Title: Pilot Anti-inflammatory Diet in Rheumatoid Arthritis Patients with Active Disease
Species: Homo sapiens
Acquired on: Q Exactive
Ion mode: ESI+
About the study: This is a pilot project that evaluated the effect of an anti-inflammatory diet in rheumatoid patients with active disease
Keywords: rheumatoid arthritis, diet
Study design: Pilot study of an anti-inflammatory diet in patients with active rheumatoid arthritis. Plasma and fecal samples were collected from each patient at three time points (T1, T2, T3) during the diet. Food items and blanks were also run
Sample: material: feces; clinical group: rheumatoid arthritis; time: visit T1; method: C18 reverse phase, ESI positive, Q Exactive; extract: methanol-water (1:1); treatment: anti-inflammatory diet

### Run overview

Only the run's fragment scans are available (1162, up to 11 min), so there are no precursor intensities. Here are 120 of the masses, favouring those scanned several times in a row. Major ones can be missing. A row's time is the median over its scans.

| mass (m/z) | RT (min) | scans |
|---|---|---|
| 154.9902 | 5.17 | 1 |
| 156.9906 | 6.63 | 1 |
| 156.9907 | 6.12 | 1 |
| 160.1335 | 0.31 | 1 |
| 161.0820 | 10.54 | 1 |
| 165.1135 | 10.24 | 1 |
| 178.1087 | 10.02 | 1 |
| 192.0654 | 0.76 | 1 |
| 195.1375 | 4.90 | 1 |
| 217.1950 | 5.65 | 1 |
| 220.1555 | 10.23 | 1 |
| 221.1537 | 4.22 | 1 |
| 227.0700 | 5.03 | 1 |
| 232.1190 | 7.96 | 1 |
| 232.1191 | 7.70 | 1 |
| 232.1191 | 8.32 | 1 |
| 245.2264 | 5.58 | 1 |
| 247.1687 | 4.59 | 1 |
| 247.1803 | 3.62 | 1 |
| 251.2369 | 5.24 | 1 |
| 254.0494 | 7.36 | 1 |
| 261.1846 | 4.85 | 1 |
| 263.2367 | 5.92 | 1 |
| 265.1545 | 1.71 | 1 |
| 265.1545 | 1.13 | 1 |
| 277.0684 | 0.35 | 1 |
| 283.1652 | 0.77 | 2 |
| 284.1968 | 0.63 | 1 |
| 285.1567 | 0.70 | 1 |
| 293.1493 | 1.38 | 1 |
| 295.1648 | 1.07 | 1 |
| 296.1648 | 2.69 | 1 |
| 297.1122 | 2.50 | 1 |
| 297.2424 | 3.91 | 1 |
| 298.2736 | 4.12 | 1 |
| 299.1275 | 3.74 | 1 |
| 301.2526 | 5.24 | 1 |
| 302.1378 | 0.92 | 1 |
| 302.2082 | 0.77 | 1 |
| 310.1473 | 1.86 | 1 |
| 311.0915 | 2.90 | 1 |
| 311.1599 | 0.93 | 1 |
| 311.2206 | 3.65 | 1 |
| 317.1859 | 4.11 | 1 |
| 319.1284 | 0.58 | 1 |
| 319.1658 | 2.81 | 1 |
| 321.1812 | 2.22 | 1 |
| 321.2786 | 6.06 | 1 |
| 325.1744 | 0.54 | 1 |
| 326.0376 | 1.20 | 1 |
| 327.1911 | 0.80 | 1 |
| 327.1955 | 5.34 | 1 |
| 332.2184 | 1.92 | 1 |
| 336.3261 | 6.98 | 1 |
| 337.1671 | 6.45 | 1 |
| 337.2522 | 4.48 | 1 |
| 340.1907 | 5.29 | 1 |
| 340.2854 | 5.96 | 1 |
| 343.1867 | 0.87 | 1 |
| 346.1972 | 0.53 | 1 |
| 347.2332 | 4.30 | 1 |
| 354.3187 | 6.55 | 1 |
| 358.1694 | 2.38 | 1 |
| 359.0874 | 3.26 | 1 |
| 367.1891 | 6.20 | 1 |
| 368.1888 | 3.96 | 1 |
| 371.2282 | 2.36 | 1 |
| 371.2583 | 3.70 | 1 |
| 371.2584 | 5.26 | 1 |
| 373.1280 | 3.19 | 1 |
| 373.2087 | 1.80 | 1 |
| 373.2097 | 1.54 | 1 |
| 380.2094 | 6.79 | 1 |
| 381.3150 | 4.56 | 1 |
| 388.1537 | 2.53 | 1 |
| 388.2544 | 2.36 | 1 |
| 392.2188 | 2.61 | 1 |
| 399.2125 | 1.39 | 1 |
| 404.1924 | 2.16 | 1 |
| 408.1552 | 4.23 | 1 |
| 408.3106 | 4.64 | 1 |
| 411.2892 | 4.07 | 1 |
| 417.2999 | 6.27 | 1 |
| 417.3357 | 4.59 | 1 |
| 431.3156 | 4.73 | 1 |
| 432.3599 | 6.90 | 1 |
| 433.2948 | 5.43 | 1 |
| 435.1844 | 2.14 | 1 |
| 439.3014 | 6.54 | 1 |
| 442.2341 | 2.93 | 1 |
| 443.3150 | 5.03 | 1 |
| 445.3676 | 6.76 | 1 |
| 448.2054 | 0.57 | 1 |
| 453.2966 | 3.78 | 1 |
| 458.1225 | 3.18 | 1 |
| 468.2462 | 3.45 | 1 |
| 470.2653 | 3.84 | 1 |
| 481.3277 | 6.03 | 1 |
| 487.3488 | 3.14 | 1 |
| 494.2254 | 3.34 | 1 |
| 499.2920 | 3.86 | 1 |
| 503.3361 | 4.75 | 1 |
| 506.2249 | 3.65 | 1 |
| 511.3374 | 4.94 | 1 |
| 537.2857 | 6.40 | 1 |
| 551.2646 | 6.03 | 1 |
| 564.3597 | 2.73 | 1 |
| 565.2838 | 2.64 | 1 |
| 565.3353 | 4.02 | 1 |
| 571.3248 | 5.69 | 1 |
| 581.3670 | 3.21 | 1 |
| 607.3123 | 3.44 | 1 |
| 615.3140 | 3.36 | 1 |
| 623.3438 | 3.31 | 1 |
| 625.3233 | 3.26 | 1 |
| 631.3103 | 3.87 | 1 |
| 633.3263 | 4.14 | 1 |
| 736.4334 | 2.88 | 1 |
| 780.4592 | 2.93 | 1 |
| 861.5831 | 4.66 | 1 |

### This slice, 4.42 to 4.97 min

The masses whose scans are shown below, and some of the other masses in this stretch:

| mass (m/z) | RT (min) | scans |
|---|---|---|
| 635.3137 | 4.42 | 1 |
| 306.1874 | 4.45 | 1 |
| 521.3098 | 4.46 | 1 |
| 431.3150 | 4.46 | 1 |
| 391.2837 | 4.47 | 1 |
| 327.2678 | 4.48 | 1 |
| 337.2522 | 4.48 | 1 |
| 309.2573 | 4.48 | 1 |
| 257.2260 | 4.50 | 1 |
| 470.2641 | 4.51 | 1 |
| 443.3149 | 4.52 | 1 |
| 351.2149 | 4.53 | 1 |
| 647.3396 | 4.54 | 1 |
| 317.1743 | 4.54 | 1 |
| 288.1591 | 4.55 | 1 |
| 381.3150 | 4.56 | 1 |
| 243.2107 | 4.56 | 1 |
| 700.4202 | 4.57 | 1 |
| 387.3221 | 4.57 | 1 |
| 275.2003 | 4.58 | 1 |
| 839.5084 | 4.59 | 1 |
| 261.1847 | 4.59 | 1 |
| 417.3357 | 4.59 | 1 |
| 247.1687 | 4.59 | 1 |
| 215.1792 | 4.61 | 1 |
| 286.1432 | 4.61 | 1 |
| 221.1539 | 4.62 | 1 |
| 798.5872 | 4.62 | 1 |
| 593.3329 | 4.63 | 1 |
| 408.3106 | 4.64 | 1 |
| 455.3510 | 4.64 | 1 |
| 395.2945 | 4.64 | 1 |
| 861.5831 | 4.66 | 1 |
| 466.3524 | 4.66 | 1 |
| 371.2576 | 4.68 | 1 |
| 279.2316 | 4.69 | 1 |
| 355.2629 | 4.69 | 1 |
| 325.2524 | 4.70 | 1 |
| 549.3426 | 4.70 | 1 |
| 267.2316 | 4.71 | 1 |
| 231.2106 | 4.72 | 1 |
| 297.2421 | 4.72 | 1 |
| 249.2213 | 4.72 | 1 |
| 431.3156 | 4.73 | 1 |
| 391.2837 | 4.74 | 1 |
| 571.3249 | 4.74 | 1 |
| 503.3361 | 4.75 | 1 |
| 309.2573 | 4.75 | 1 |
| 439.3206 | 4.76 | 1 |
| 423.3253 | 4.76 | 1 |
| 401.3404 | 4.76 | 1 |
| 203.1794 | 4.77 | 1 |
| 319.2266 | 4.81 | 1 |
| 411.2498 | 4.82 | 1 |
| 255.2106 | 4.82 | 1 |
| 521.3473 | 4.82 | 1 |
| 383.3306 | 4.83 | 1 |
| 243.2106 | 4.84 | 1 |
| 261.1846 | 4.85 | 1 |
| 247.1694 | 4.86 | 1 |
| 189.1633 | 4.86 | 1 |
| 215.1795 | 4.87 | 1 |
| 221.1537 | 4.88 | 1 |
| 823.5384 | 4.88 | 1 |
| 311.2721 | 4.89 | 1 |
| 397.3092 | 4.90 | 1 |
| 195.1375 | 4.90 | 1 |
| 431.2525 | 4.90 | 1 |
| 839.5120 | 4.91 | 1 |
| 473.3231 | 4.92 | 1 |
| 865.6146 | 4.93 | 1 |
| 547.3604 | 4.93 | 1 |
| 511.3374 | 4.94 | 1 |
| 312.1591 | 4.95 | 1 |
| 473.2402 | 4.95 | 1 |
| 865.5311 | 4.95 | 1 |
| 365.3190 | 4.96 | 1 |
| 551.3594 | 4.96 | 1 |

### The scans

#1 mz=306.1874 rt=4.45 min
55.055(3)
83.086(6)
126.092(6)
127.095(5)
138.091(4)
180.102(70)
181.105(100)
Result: Low-mass fragments fit 126.092 C7H12NO+, 83.086 C6H11+.

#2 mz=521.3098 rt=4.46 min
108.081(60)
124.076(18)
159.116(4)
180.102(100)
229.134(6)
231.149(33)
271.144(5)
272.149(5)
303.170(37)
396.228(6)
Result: Low-mass fragments fit 124.076 C7H10NO+, 108.081 C7H10N+.

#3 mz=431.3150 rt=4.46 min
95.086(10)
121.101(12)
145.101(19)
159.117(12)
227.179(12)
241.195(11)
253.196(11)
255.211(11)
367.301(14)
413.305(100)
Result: The ion is C27H43O4+.
Assigned peaks:
95.086 C7H11+
121.101 C9H13+
145.101 C11H13+
159.117 C12H15+
227.179 C17H23+
241.195 C18H25+
253.196 C19H25+
255.211 C19H27+
367.301 C26H39O+ (CH2O2 + H2O lost)
413.305 C27H41O3+ (H2O lost)

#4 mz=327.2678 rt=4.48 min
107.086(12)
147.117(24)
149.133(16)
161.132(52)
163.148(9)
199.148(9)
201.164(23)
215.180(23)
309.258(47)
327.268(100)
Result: The ion is C23H35O+. Likely class: Steroids and steroid derivatives.
Assigned peaks:
107.086 C8H11+
147.117 C11H15+
149.133 C11H17+
161.132 C12H17+
163.148 C12H19+
199.148 C15H19+
201.164 C15H21+
215.180 C16H23+
309.258 C23H33+ (H2O lost)
327.268 precursor

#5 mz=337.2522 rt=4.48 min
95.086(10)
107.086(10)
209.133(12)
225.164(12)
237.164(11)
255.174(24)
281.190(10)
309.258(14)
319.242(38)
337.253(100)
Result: The ion is C24H33O+.
Assigned peaks:
95.086 C7H11+
107.086 C8H11+
209.133 C16H17+
225.164 C17H21+
237.164 C18H21+
255.174 C18H23O+ (C6H10 lost)
281.190 C20H25O+ (C4H8 lost)
309.258 C23H33+ (CO lost)
319.242 C24H31+ (H2O lost)
337.253 precursor

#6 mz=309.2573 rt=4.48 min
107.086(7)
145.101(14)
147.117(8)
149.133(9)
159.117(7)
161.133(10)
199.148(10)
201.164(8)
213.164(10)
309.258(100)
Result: The ion is C23H33+. This ion alone may not settle the call.
Assigned peaks:
107.086 C8H11+
145.101 C11H13+
147.117 C11H15+
149.133 C11H17+
159.117 C12H15+
161.133 C12H17+
199.148 C15H19+
201.164 C15H21+
213.164 C16H21+ (C7H12 lost)
309.258 precursor

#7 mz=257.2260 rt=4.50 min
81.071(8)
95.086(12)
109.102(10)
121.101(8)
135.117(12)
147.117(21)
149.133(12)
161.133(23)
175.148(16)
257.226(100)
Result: The ion is C19H29+. Likely class: Steroids and steroid derivatives.
Assigned peaks:
81.071 C6H9+
95.086 C7H11+
109.102 C8H13+
121.101 C9H13+
135.117 C10H15+
147.117 C11H15+
149.133 C11H17+
161.133 C12H17+ (C7H12 lost)
175.148 C13H19+ (C6H10 lost)
257.226 precursor
Candidates, with the chance of each:
Androstane-3,17-diol, CC12CCC3C(CCC4CC(O)CCC43C)C1CCC2O as [M+H-2H2O]+ (0.12)
CC12CCCC1C1CC=C3CC(O)CCC3(C)C1CC2 as [M+H-H2O]+ (0.09)
CC12CCCC=C1CCC1C2CCC2(C)C(O)CCC12 as [M+H-H2O]+ (0.09)
not listed (0.70)

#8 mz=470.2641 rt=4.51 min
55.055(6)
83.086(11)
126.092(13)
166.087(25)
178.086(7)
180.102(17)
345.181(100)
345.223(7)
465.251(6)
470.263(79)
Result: Low-mass fragments fit 166.087 C9H12NO2+, 83.086 C6H11+. Tentative formulas, best first: C26H36N3O5+ 0.11.

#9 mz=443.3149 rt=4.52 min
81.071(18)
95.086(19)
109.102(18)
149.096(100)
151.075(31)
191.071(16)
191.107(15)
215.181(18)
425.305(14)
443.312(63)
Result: Mass differences fit H2O to 425.305. Low-mass fragments fit 149.096 C10H13O+, 109.102 C8H13+.

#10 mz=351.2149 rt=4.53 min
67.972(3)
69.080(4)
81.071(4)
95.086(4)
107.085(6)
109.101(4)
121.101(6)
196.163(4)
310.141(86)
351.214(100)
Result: Low-mass fragments fit 121.101 C9H13+, 107.085 C8H11+, 95.086 C7H11+.

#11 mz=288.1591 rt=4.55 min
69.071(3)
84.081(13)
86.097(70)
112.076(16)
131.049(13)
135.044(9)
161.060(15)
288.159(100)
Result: Tentatively Piperanine, O=C(C=CCCc1ccc2c(c1)OCO2)N1CCCCC1 or a related isomer (C17H21NO3, [M+H]+). Likely class: Benzodioxoles.
Assigned peaks:
69.071 C5H9+
84.081 C5H10N+
86.097 C5H12N+
112.076 C6H10NO+
131.049 C9H7O+
135.044 C8H7O2+
161.060 C10H9O2+
288.159 precursor

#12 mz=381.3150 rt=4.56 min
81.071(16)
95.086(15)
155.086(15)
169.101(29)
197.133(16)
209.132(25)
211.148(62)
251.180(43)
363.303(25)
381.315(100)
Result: The ion is C27H41O+.
Assigned peaks:
81.071 C6H9+
95.086 C7H11+
155.086 C12H11+
169.101 C13H13+
197.133 C15H17+
209.132 C16H17+
211.148 C16H19+
251.180 C19H23+
381.315 precursor

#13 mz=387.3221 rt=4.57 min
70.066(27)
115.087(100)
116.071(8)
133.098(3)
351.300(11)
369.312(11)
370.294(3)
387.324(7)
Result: Level 3: C21H42N2O4 | [M+H]+ | 3-hydroxyhexadecanoyl ornithine or isomer | CCCCCCCCCCCCCC(O)CC(=O)NC(CCCN)C(=O)O The isomer (3-hydroxypentadecanoyl)lysine fits about as well.
Assigned peaks:
70.066 C4H8N+
115.087 C5H11N2O+
116.071 C5H10NO2+
133.098 C5H13N2O2+
351.300 C21H39N2O2+ (2 H2O lost)
369.312 C21H41N2O3+ (H2O lost)
387.324 precursor

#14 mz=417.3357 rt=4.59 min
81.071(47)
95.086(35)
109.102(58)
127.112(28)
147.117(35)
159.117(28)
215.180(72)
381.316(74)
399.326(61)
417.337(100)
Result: The ion is C27H45O3+. Likely class: Steroids and steroid derivatives.
Assigned peaks:
81.071 C6H9+
95.086 C7H11+
109.102 C8H13+
127.112 C8H15O+
147.117 C11H15+
159.117 C12H15+
215.180 C16H23+
381.316 C27H41O+ (2 H2O lost)
399.326 C27H43O2+ (H2O lost)
417.337 precursor

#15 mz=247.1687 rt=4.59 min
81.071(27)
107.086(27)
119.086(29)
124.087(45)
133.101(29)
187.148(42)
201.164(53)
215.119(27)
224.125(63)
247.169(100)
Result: The ion is C16H23O2+.
Assigned peaks:
81.071 C6H9+
107.086 C8H11+
119.086 C9H11+
133.101 C10H13+
187.148 C14H19+ (C2H4O2 lost)
201.164 C15H21+ (CH2O2 lost)
247.169 precursor

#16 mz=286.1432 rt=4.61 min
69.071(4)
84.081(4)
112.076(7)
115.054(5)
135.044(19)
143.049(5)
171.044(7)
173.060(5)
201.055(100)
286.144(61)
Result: C17H19NO3, seen as [M+H]+. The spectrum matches Piperine, O=C(C=CC=Cc1ccc2c(c1)OCO2)N1CCCCC1 (MSI level 2).
Assigned peaks:
69.071 C5H9+
84.081 C5H10N+ tetrahydropyridinium (piperidine type)
112.076 C6H10NO+ (piece *C(=O)N1CCCCC1)
115.054 C9H7+
135.044 C8H7O2+
143.049 C10H7O+
171.044 C11H7O2+
173.060 C11H9O2+ (piece *C=CC=Cc1ccc2c(c1)OCO2)
201.055 C12H9O3+ (piece *C(=O)C=CC=Cc1ccc2c(c1)OCO2)
286.144 precursor

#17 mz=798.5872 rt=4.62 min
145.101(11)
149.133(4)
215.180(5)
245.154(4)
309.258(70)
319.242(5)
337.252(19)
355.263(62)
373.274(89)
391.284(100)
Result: [2M+NH4]+ of C24H38O4; probably 12-Ketolithocholic acid, CC(CCC(=O)O)C1CCC2C3CCC4CC(O)CCC4(C)C3CC(=O)C12C or a near isomer. Likely class: Steroids and steroid derivatives. This ion alone may not settle the call.
Assigned peaks:
145.101 C11H13+
149.133 C11H17+
215.180 C16H23+
245.154 C16H21O2+
309.258 C23H33+
319.242 C24H31+
337.252 C24H33O+
355.263 C24H35O2+
373.274 C24H37O3+
391.284 C24H39O4+

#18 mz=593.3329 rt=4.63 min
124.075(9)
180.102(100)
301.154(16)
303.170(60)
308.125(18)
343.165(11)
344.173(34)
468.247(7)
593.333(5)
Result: [M+H]+ of C33H44N4O6; best candidate, uncertain: Urobilinogen, CCC1=C(C)C(Cc2[nH]c(Cc3[nH]c(CC4NC(=O)C(C)=C4CC)c(C)c3CCC(=O)O)c(CCC(=O)O)c2C)NC1=O.
Assigned peaks:
124.075 C7H10NO+
180.102 C10H14NO2+
303.170 C17H23N2O3+
308.125 C14H18N3O5+
343.165 C19H23N2O4+
344.173 C19H24N2O4+•
593.333 precursor
Candidates for C33H44N4O6 [M+H]+, with the chance of each:
Urobilinogen, CCC1=C(C)C(Cc2[nH]c(Cc3[nH]c(CC4NC(=O)C(C)=C4CC)c(C)c3CCC(=O)O)c(CCC(=O)O)c2C)NC1=O (0.68)
CCC1=C(C)C(Cc2[nH]c(Cc3[nH]c(CC4NC(=O)C(CC)=C4C)c(C)c3CCC(=O)O)c(CCC(=O)O)c2C)NC1=O (0.06)
not listed (0.26)

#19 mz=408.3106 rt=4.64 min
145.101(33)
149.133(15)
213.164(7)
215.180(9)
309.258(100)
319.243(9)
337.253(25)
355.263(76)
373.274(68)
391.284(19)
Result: Comes out with scan 17, and the two masses fit one molecule, C24H38O4, as [2M+NH4]+ there and [M+NH4]+ here. [M+NH4]+ of C24H38O4. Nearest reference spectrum 12-Ketolithocholic acid, CC(CCC(=O)O)C1CCC2C3CCC4CC(O)CCC4(C)C3CC(=O)C12C; the fit is partial, so an isomer is as likely.
Assigned peaks:
145.101 C11H13+
149.133 C11H17+
213.164 C16H21+
215.180 C16H23+
309.258 C23H33+
337.253 C24H33O+
355.263 C24H35O2+ (2 H2O + NH3 lost)
373.274 C24H37O3+ (H2O + NH3 lost)
391.284 C24H39O4+ (NH3 lost)

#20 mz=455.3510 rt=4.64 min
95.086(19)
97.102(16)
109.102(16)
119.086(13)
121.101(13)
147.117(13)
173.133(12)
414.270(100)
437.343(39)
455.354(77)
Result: Tentative composition C30H47O3+.
Assigned peaks:
95.086 C7H11+
97.102 C7H13+
109.102 C8H13+
119.086 C9H11+
121.101 C9H13+
147.117 C11H15+
173.133 C13H17+
437.343 C30H45O2+ (H2O lost)
455.354 precursor

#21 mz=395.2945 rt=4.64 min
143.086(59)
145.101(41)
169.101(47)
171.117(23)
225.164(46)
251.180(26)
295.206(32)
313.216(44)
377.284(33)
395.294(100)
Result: The ion is C27H39O2+. Likely class: Steroids and steroid derivatives.
Assigned peaks:
143.086 C11H11+
145.101 C11H13+
169.101 C13H13+
171.117 C13H15+
225.164 C17H21+
251.180 C19H23+
295.206 C21H27O+
313.216 C21H29O2+ (C6H10 lost)
377.284 C27H37O+ (H2O lost)
395.294 precursor

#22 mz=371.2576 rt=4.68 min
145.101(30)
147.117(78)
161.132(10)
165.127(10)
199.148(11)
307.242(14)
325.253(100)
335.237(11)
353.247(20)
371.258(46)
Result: The ion is C24H35O3+. Likely class: Steroids and steroid derivatives.
Assigned peaks:
145.101 C11H13+
147.117 C11H15+
161.132 C12H17+
165.127 C11H17O+
199.148 C15H19+
307.242 C23H31+ (CH2O2 + H2O lost)
325.253 C23H33O+ (CH2O2 lost)
335.237 C24H31O+ (2 H2O lost)
353.247 C24H33O2+ (H2O lost)
371.258 precursor

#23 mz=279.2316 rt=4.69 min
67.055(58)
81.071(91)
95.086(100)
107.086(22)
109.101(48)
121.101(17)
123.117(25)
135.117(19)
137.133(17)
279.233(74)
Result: The ion is C18H31O2+. Likely class: Fatty Acyls. Possibly formed in the source.
Assigned peaks:
67.055 C5H7+
81.071 C6H9+
95.086 C7H11+
107.086 C8H11+
109.101 C8H13+
121.101 C9H13+
123.117 C9H15+
135.117 C10H15+
137.133 C10H17+
279.233 precursor

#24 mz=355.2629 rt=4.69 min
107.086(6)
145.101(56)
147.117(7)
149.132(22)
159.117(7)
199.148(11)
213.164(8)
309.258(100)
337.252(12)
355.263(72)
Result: The ion is C24H35O2+. Likely class: Steroids and steroid derivatives. Possibly formed in the source.
Assigned peaks:
107.086 C8H11+
145.101 C11H13+
147.117 C11H15+
149.132 C11H17+
159.117 C12H15+
199.148 C15H19+
213.164 C16H21+
309.258 C23H33+ (CH2O2 lost)
337.252 C24H33O+ (H2O lost)
355.263 precursor

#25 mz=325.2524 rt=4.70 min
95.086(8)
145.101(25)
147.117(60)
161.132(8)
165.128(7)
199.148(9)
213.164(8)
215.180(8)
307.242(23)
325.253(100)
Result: The ion is C23H33O+.
Assigned peaks:
95.086 C7H11+
145.101 C11H13+
147.117 C11H15+
161.132 C12H17+
165.128 C11H17O+
199.148 C15H19+
213.164 C16H21+
215.180 C16H23+
307.242 C23H31+ (H2O lost)
325.253 precursor

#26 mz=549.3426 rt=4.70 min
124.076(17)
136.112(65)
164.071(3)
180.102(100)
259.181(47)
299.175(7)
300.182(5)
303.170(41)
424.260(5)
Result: Low-mass fragments fit 136.112 C9H14N+, 124.076 C7H10NO+.

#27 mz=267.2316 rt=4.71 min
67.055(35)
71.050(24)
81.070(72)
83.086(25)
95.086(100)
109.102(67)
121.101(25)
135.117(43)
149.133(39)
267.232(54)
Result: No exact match. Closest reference: FA 16:1 ([M+H]+ 255.2319), shifted by +12.0000 (+C). Formula C17H30O2, [M+H]+. The link is tentative.
Assigned peaks:
67.055 C5H7+
71.050 C4H7O+
81.070 C6H9+
83.086 C6H11+
95.086 C7H11+
109.102 C8H13+
121.101 C9H13+
135.117 C10H15+
149.133 C11H17+
267.232 precursor

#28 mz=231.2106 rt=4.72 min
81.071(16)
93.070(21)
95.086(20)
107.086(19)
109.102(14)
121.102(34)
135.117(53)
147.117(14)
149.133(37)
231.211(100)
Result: Comes out with scan 27, and together they fit one molecule, C17H30O2, as [M+H]+ there and [M+H-2H2O]+ here. The ion is then C17H27+.
Assigned peaks:
81.071 C6H9+
93.070 C7H9+
95.086 C7H11+
107.086 C8H11+
109.102 C8H13+
121.102 C9H13+
135.117 C10H15+ (C7H12 lost)
147.117 C11H15+ (C6H12 lost)
149.133 C11H17+ (C6H10 lost)
231.211 precursor

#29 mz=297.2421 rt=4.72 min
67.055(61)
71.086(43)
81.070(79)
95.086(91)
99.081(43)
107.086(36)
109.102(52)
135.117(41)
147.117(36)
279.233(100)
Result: Tentatively the lipid FA 18:1;O2 (C18H34O4, [M+H-H2O]+).
Assigned peaks:
67.055 C5H7+
71.086 C5H11+
81.070 C6H9+
95.086 C7H11+
99.081 C6H11O+
107.086 C8H11+
109.102 C8H13+
135.117 C10H15+
147.117 C11H15+
279.233 C18H31O2+ (H2O lost)

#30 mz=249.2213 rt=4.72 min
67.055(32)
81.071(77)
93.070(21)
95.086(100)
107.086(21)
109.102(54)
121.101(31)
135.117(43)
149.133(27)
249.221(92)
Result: Appears at about the same time as scan 27, and the two masses fit one molecule, C17H30O2, as [M+H]+ there and [M+H-H2O]+ here. So this ion is probably C17H29O+.
Assigned peaks:
67.055 C5H7+
81.071 C6H9+
93.070 C7H9+
95.086 C7H11+
107.086 C8H11+
109.102 C8H13+
121.101 C9H13+
135.117 C10H15+
149.133 C11H17+
249.221 precursor

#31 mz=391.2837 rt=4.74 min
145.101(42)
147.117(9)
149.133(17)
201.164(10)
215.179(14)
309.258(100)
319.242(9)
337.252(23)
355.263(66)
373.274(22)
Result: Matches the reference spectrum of 12-Ketolithocholic acid. Formula C24H38O4, ion [M+H]+, structure C12CCC3C(CC(=O)C4(C)C(C(C)CCC(=O)O)CCC34)C1(C)CCC(O)C2. No standard was run, so an isomer is possible. Class: Steroids and steroid derivatives.
Assigned peaks:
145.101 C11H13+
147.117 C11H15+
149.133 C11H17+
201.164 C15H21+
215.179 C16H23+
309.258 C23H33+
319.242 C24H31+
337.252 C24H33O+ (3 H2O lost)
355.263 C24H35O2+ (2 H2O lost)
373.274 C24H37O3+ (H2O lost)

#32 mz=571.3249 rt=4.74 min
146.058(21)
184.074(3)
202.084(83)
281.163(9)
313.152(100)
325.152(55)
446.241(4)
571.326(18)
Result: Tentative composition C31H48NaO8+. This ion alone may not settle the call. Some main peaks are unassigned, so the spectrum may be mixed.

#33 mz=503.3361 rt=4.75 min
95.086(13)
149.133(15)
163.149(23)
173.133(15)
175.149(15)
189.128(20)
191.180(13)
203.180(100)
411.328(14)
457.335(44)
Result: [M+H]+ of C30H46O6; best candidate, uncertain: Medicagenic acid, CC1(C)CCC2(C(=O)O)CCC3(C)C(=CCC4C5(C)CC(O)C(O)C(C)(C(=O)O)C5CCC43C)C2C1.
Assigned peaks:
95.086 C7H11+
149.133 C11H17+
163.149 C12H19+
173.133 C13H17+
175.149 C13H19+
189.128 C13H17O+
191.180 C14H23+
203.180 C15H23+
411.328 C28H43O2+ (C2H4O4 lost)
Candidates for C30H46O6 [M+H]+, with the chance of each:
Medicagenic acid, CC1(C)CCC2(C(=O)O)CCC3(C)C(=CCC4C5(C)CC(O)C(O)C(C)(C(=O)O)C5CCC43C)C2C1 (0.68)
not listed (0.32)

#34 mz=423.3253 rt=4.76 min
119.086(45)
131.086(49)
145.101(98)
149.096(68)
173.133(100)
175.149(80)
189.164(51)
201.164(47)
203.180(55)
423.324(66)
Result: The ion is C29H43O2+.
Assigned peaks:
119.086 C9H11+
131.086 C10H11+
145.101 C11H13+
149.096 C10H13O+
173.133 C13H17+
175.149 C13H19+
189.164 C14H21+
201.164 C15H21+
203.180 C15H23+
423.324 precursor

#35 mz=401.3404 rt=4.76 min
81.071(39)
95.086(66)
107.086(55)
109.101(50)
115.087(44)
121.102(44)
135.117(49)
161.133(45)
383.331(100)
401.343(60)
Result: Mass differences fit H2O to 383.331. Low-mass fragments fit 161.133 C12H17+, 135.117 C10H15+, 121.102 C9H13+, 115.087 C5H11N2O+, 109.101 C8H13+, 107.086 C8H11+, 95.086 C7H11+, 81.071 C6H9+.

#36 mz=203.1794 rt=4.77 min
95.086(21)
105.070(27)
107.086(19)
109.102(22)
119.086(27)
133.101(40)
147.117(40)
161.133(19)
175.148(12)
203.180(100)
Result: The ion is C15H23+.
Assigned peaks:
95.086 C7H11+
105.070 C8H9+ (C7H14 lost)
107.086 C8H11+ (C7H12 lost)
109.102 C8H13+ (C7H10 lost)
119.086 C9H11+ (C6H12 lost)
133.101 C10H13+ (C5H10 lost)
147.117 C11H15+ (C4H8 lost)
161.133 C12H17+ (C3H6 lost)
175.148 C13H19+ (C2H4 lost)
203.180 precursor

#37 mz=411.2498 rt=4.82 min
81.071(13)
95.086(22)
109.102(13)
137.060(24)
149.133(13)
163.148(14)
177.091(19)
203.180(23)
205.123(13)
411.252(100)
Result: Tentative composition C24H36NaO4+.
Assigned peaks:
81.071 C6H9+
95.086 C7H11+
109.102 C8H13+
137.060 C8H9O2+
149.133 C11H17+
163.148 C12H19+
177.091 C11H13O2+
203.180 C15H23+
205.123 C13H17O2+
411.252 precursor

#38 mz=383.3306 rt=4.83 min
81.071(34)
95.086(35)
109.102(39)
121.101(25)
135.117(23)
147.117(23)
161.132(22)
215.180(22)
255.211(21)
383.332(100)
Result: The ion is C27H43O+.
Assigned peaks:
81.071 C6H9+
95.086 C7H11+
109.102 C8H13+
121.101 C9H13+
135.117 C10H15+
147.117 C11H15+
161.132 C12H17+
215.180 C16H23+
255.211 C19H27+
383.332 precursor

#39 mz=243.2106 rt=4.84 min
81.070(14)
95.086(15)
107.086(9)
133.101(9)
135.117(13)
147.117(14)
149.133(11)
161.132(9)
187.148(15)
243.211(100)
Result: The ion is C18H27+.
Assigned peaks:
81.070 C6H9+
95.086 C7H11+
107.086 C8H11+
133.101 C10H13+
135.117 C10H15+
147.117 C11H15+ (C7H12 lost)
149.133 C11H17+ (C7H10 lost)
161.132 C12H17+ (C6H10 lost)
187.148 C14H19+ (C4H8 lost)
243.211 precursor

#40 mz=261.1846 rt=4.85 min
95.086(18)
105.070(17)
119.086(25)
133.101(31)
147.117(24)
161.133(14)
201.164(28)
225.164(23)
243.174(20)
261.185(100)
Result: The ion is C17H25O2+.
Assigned peaks:
95.086 C7H11+
105.070 C8H9+
119.086 C9H11+
133.101 C10H13+
147.117 C11H15+
161.133 C12H17+
201.164 C15H21+ (C2H4O2 lost)
225.164 C17H21+ (2 H2O lost)
243.174 C17H23O+ (H2O lost)
261.185 precursor

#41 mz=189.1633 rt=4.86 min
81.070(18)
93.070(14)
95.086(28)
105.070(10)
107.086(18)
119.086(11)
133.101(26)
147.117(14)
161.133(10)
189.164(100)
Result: The ion is C14H21+.
Assigned peaks:
81.070 C6H9+
93.070 C7H9+ (C7H12 lost)
95.086 C7H11+ (C7H10 lost)
105.070 C8H9+ (C6H12 lost)
107.086 C8H11+ (C6H10 lost)
119.086 C9H11+ (C5H10 lost)
133.101 C10H13+ (C4H8 lost)
147.117 C11H15+ (C3H6 lost)
161.133 C12H17+ (C2H4 lost)
189.164 precursor

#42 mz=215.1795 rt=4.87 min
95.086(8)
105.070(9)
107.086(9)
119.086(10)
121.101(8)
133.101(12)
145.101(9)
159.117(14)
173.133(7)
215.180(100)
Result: The ion is C16H23+.
Assigned peaks:
95.086 C7H11+
105.070 C8H9+
107.086 C8H11+
119.086 C9H11+ (C7H12 lost)
121.101 C9H13+ (C7H10 lost)
133.101 C10H13+ (C6H10 lost)
145.101 C11H13+ (C5H10 lost)
159.117 C12H15+ (C4H8 lost)
173.133 C13H17+ (C3H6 lost)
215.180 precursor

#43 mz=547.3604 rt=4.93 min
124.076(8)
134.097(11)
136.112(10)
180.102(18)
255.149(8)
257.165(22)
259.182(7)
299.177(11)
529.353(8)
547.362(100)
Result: Low-mass fragments fit 136.112 C9H14N+, 134.097 C9H12N+, 124.076 C7H10NO+.

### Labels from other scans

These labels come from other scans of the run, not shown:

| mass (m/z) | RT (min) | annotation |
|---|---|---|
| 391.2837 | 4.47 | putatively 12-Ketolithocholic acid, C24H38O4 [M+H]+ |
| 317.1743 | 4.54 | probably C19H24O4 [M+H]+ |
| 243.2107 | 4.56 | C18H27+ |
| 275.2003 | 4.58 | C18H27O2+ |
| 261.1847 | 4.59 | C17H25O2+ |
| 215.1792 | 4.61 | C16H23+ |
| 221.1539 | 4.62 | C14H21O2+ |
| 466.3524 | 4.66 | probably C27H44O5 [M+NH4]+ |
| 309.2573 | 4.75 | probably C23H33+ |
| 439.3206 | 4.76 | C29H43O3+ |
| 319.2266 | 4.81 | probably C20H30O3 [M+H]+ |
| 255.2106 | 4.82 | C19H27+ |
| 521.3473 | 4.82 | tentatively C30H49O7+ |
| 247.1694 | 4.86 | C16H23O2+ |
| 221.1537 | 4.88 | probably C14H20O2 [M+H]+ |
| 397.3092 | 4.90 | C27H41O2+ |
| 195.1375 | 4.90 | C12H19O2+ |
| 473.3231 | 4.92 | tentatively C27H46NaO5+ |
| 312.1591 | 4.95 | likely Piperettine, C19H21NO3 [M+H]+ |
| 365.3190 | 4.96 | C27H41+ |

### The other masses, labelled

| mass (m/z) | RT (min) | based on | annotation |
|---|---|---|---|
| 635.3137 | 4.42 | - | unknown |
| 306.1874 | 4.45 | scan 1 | unknown |
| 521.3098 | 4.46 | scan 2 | unknown |
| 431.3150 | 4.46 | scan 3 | C27H43O4+ |
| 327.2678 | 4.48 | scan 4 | C23H35O+ |
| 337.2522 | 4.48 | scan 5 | C24H33O+ |
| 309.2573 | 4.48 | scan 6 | probably C23H33+ |
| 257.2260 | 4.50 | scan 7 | C19H29+ |
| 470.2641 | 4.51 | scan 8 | unknown |
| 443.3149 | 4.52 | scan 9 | unknown |
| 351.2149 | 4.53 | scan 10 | unknown |
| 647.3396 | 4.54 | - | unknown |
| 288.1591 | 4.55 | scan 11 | tentatively Piperanine or an isomer, C17H21NO3 [M+H]+ |
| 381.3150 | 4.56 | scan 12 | C27H41O+ |
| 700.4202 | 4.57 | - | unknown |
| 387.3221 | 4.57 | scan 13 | tentatively 3-hydroxyhexadecanoyl ornithine or an isomer, C21H42N2O4 [M+H]+ |
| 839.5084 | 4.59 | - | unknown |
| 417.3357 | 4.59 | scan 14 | C27H45O3+ |
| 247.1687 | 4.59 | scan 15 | C16H23O2+ |
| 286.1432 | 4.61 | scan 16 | putatively Piperine, C17H19NO3 [M+H]+ |
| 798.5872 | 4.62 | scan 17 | likely 12-Ketolithocholic acid or an isomer, C24H38O4 [2M+NH4]+ |
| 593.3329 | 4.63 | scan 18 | tentatively Urobilinogen, C33H44N4O6 [M+H]+ |
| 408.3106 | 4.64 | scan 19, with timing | probably [M+NH4]+ of the molecule that gives 798.5872 (likely 12-Ketolithocholic acid or an isomer) |
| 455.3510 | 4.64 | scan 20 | tentatively C30H47O3+ |
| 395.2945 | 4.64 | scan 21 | C27H39O2+ |
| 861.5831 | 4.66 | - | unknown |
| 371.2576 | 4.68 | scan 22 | C24H35O3+ |
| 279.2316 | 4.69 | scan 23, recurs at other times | C18H31O2+ (perhaps background, or a peak's tail) |
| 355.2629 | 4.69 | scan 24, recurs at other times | C24H35O2+ (perhaps background, or a peak's tail) |
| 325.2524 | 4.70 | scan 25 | C23H33O+ |
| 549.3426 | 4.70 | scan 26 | unknown |
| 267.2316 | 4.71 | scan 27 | probably C17H30O2 [M+H]+ |
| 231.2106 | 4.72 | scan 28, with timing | probably [M+H-2H2O]+ of the molecule that gives 267.2316 (C17H30O2) |
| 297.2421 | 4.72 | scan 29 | tentatively FA 18:1;O2, C18H34O4 [M+H-H2O]+ |
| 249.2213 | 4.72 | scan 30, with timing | probably [M+H-H2O]+ of the molecule that gives 267.2316 (C17H30O2) |
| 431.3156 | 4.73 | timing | probably [M+H-H2O]+ of the molecule that gives 466.3524 (C27H44O5) |
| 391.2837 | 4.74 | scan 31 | putatively 12-Ketolithocholic acid, C24H38O4 [M+H]+ |
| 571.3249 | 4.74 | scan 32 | tentatively C31H48NaO8+ (the spectrum may be mixed) |
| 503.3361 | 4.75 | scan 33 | tentatively Medicagenic acid, C30H46O6 [M+H]+ |
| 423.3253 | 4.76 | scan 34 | C29H43O2+ |
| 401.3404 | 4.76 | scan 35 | unknown |
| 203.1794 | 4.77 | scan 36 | C15H23+ |
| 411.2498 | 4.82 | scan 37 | tentatively C24H36NaO4+ |
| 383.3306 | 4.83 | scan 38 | C27H43O+ |
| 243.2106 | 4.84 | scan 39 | C18H27+ |
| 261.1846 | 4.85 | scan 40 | C17H25O2+ |
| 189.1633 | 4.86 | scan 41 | C14H21+ |
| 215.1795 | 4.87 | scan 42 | C16H23+ |
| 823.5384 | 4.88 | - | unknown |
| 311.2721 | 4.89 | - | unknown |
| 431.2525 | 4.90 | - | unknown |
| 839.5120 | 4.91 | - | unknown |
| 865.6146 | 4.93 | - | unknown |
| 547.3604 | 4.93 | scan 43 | unknown |
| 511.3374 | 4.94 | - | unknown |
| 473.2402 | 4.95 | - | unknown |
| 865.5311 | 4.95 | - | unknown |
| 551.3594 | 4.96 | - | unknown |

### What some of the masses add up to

- At 4.62 min, 2 masses probably come from one molecule, likely 12-Ketolithocholic acid or an isomer (C24H38O4): 798.5872 [2M+NH4]+ and 408.3106 [M+NH4]+.
- At 4.66 min, 2 masses probably come from one molecule, C27H44O5: 466.3524 [M+NH4]+ and 431.3156 [M+H-H2O]+.
- At 4.71 min, 3 masses probably come from one molecule, C17H30O2: 267.2316 [M+H]+, 249.2213 [M+H-H2O]+ and 231.2106 [M+H-2H2O]+.